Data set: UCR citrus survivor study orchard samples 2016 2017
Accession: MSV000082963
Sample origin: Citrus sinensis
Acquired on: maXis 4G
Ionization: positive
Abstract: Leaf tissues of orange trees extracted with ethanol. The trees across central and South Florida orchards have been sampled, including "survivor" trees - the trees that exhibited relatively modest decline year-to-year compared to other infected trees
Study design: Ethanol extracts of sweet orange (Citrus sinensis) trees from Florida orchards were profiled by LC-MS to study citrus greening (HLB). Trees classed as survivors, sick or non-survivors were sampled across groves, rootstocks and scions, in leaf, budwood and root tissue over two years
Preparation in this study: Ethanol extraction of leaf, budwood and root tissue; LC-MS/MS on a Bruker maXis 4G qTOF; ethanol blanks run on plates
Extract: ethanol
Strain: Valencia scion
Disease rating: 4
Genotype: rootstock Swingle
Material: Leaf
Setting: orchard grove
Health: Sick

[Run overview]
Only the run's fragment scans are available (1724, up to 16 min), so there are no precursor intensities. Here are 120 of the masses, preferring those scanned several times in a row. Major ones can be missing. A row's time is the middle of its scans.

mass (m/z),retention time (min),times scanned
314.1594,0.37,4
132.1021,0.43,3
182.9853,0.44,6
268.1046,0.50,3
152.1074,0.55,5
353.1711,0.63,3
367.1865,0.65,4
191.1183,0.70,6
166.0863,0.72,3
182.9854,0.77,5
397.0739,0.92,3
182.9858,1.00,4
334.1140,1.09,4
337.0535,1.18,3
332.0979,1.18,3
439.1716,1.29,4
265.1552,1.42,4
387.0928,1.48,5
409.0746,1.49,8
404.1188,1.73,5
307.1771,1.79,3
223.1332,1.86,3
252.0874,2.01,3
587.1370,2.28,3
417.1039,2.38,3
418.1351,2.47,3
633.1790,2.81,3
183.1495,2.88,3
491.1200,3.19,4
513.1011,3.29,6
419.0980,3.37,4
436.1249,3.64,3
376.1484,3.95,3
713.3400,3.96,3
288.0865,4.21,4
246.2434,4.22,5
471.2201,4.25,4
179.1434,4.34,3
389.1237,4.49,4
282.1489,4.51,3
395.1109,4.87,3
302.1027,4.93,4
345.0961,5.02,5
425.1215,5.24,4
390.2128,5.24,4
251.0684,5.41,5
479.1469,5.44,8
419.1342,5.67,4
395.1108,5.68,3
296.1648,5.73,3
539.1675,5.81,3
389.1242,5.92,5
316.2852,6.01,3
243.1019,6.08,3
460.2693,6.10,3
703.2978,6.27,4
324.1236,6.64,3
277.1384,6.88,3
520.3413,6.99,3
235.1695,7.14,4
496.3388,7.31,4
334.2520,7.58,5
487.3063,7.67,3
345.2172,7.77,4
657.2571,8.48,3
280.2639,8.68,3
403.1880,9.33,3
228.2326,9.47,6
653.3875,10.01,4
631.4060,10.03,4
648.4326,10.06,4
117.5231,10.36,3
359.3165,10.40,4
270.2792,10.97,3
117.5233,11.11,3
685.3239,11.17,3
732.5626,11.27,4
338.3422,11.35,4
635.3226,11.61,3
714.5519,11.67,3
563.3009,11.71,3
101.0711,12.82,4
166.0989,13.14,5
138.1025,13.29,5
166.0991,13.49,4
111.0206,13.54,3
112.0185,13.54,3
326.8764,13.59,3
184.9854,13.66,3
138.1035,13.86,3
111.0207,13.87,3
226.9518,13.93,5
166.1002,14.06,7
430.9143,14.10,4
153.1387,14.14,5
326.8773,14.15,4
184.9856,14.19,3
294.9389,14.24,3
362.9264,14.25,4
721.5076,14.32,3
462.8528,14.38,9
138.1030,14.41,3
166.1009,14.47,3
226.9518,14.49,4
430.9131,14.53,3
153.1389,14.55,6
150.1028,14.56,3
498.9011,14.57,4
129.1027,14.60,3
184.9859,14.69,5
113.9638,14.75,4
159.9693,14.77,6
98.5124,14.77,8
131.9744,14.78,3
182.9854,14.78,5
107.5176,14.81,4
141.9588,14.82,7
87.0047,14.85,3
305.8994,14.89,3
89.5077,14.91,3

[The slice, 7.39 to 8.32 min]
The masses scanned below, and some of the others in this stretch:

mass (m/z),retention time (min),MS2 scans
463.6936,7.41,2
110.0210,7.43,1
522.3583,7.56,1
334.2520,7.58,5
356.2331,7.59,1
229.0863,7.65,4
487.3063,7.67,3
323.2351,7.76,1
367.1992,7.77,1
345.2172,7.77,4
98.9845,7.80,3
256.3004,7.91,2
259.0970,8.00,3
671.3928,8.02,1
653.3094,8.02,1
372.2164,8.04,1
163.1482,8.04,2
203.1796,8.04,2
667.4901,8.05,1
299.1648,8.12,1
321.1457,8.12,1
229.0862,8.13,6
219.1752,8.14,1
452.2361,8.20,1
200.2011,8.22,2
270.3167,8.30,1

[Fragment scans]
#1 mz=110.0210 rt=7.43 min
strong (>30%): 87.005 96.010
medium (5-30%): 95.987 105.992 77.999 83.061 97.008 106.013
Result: Reads as inorganic or metal-containing ion.

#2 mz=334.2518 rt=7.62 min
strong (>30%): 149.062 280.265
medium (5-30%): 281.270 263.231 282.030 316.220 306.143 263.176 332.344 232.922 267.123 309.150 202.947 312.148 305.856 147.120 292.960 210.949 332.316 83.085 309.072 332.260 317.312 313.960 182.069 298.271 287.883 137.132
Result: Small ions: 137.132 C10H17+. Formula: undetermined. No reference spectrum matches.

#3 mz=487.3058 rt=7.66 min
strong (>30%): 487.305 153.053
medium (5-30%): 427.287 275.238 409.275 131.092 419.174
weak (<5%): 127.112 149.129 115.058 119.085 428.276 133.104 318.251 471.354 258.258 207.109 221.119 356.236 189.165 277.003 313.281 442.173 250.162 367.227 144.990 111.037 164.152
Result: Likely formula C29H42O6 ([M+H]+, ion C29H43O6+).

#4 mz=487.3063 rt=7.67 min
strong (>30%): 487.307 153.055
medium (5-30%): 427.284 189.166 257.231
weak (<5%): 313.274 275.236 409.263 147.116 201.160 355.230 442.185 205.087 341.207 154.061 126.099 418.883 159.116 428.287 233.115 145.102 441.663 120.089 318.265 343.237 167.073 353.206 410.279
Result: Likely formula C29H42O6 ([M+H]+, ion C29H43O6+).
Annotated peaks: 487.307: C29H43O6+ (precursor) | 427.284: C27H39O4+ (loss of C2H4O2) | 313.274: C19H37O3+ | 205.087: C12H13O3+ | 153.055: C8H9O3+ | 145.102: C11H13+
Structure candidates for C29H42O6 [M+H]+, most likely first: Sesquicillin E, C=C1CCC2C(C)(CCC=C(C)CO)C(OC(C)=O)CCC2(C)C1Cc1c(O)c(C)c(C)oc1=O, p=0.19 | C=C1CCC2C(C)(CCC=C(C)CO)C(OC(C)=O)CCC2(C)C1CC1C(=O)OC(C)=C(C)C1=O, p=0.10 | C=C(C)C(O)CCC1(C)C(OC(C)=O)CCC2(C)C(CC3C(=O)OC(C)=C(C)C3=O)C(=C)CCC12, p=0.08 | Sesquicillin D, C=C(C)C(O)CCC1(C)C(OC(C)=O)CCC2(C)C(Cc3c(O)c(C)c(C)oc3=O)C(=C)CCC12, p=0.06 | something else, p=0.57

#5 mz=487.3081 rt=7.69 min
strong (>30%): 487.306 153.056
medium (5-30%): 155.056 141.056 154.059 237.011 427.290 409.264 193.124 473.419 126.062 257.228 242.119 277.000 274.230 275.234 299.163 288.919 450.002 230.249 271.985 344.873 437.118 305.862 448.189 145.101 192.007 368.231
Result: Composition C29H43O6+; not identified further. This scan alone may not settle the call.

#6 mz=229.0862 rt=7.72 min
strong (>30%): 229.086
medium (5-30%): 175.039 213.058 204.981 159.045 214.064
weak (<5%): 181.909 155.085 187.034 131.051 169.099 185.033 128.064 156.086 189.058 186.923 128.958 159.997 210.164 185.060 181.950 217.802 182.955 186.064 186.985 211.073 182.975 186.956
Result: Composition C14H13O3+; not identified further.

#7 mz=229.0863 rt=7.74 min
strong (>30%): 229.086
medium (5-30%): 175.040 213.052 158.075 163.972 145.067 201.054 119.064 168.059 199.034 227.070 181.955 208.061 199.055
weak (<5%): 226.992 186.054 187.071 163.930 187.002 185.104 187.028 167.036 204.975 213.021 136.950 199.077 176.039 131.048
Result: Best ion formula, uncertain: C14H13O3+.

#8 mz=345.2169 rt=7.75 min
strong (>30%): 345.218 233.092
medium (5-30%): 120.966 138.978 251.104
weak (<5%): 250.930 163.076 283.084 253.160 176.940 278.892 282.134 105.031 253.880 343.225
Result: Tentatively Bis(2-ethylhexyl) phosphate, CCCCC(CC)COP(=O)(O)OCC(CC)CCCC (C16H35O4P, [M+Na]+).

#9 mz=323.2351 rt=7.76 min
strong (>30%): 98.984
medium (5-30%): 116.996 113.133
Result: Elutes with scan 8, and together they fit one molecule, C16H35O4P, as [M+Na]+ there and [M+H]+ here. Tentatively Bis(2-ethylhexyl) phosphate, CCCCC(CC)COP(=O)(O)OCC(CC)CCCC (C16H35O4P, [M+H]+).
Annotated peaks: 113.133: C8H17+ | 98.984: H4O4P+
Structure candidates for C16H35O4P [M+H]+, most likely first: Bis(2-ethylhexyl) phosphate, CCCCC(CC)COP(=O)(O)OCC(CC)CCCC, p=0.62 | something else, p=0.38

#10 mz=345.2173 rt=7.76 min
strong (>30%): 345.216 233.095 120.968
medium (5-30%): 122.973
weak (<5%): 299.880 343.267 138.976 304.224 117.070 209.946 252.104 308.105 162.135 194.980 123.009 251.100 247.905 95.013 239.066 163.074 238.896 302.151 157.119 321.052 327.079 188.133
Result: Composition C16H35NaO4P+; not identified further. This scan alone may not settle the call.

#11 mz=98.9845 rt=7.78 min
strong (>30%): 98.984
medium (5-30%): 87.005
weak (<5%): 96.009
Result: Best ion formula, uncertain: H4O4P+. Possibly formed in the source.

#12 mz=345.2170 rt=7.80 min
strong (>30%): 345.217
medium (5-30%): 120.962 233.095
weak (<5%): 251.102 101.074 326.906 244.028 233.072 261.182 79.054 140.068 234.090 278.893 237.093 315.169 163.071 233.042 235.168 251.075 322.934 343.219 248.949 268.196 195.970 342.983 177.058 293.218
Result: Best ion formula, uncertain: C16H35NaO4P+. This scan alone may not settle the call.

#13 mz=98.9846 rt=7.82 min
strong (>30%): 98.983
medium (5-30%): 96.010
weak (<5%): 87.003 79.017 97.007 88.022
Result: Best ion formula, uncertain: H4O4P+. Possibly formed in the source.

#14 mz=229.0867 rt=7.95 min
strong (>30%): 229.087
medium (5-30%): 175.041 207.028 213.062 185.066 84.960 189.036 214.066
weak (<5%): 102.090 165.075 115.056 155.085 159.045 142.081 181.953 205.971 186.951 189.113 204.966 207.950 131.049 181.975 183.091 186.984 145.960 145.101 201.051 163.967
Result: Composition C14H13O3+; not identified further. This scan alone may not settle the call.

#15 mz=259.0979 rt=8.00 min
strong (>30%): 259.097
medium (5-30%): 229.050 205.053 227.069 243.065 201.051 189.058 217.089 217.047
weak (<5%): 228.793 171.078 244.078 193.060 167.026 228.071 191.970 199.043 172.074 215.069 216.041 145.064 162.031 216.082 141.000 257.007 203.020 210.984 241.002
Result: Composition C15H15O4+; not identified further. This scan alone may not settle the call.

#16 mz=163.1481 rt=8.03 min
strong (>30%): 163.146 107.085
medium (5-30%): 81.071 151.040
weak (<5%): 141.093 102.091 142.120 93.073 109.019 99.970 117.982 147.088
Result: Losses from the precursor: C4H8 to 107.085. Small ions: 107.085 C8H11+. Formula: undetermined. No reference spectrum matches.

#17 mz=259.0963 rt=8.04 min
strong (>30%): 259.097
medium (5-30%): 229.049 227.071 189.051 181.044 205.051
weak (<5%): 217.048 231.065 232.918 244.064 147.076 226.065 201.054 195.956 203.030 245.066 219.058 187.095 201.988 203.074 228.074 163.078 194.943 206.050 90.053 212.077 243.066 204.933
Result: Composition C15H15O4+; not identified further.

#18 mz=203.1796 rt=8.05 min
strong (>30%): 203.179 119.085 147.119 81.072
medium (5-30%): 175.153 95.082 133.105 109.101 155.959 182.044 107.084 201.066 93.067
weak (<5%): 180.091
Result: Composition C15H23+; not identified further.

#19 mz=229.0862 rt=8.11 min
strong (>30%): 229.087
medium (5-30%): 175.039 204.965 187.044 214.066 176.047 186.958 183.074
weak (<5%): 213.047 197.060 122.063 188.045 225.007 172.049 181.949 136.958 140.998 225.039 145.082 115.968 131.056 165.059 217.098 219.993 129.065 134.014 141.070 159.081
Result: Composition C14H13O3+; not identified further.

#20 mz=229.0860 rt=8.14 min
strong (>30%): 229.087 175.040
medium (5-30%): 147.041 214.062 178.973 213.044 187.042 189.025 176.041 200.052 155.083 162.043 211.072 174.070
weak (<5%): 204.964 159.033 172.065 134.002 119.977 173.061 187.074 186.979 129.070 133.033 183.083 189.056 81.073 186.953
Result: Composition C14H13O3+; not identified further.

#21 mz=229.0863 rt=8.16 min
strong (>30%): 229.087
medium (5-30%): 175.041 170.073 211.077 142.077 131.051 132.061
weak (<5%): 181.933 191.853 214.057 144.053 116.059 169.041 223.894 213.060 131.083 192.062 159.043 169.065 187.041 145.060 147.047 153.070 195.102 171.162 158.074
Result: Best ion formula, uncertain: C14H13O3+.

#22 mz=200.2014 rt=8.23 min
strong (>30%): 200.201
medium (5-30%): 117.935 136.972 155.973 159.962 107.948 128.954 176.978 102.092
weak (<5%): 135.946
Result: Best ion formula, uncertain: C12H26NO+. This scan alone may not settle the call.

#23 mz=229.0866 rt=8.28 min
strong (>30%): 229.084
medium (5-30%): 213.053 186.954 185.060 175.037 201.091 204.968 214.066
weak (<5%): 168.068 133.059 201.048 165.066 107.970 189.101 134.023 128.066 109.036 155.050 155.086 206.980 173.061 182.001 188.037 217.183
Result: Losses from the precursor: CO to 201.091, C2H2O3 to 155.086. Small ions: 155.086 C12H11+. Formula: undetermined. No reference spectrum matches.

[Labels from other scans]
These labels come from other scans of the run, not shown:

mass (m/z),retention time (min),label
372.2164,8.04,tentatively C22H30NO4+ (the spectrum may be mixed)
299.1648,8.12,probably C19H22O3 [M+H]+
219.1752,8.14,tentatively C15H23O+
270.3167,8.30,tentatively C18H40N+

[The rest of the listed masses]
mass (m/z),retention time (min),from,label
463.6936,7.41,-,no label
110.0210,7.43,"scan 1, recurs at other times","probably an inorganic or metal-containing ion (perhaps background, or a peak's tail)"
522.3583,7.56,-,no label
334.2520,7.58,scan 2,no label
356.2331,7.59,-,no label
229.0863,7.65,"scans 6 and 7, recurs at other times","probably C14H13O3+ (perhaps background, or a peak's tail)"
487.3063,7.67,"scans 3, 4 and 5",probably C29H42O6 [M+H]+
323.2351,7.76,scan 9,"tentatively Bis(2-ethylhexyl) phosphate, C16H35O4P [M+H]+, usually a lab contaminant"
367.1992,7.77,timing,"probably [M+2Na-H]+ of the molecule that gives 323.2351 (tentatively Bis(2-ethylhexyl) phosphate), usually a lab contaminant"
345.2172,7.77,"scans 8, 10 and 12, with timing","probably [M+Na]+ of the molecule that gives 323.2351 (tentatively Bis(2-ethylhexyl) phosphate), usually a lab contaminant"
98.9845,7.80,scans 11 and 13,tentatively H4O4P+
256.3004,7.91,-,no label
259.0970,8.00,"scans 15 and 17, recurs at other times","probably C15H15O4+ (perhaps background, or a peak's tail)"
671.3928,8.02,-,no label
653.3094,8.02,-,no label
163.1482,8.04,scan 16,no label
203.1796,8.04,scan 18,probably C15H23+
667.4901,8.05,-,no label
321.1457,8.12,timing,probably [M+Na]+ of the molecule that gives 299.1648 (C19H22O3)
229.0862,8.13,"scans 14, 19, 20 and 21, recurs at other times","probably C14H13O3+ (perhaps background, or a peak's tail)"
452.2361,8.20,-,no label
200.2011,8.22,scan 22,tentatively C12H26NO+

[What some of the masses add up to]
- At 7.76 min, 3 masses probably come from one molecule, tentatively Bis(2-ethylhexyl) phosphate (C16H35O4P), usually a lab contaminant: 323.2351 [M+H]+, 345.2172 [M+Na]+ and 367.1992 [M+2Na-H]+.
- At 8.12 min, 2 masses probably come from one molecule, C19H22O3: 299.1648 [M+H]+ and 321.1457 [M+Na]+.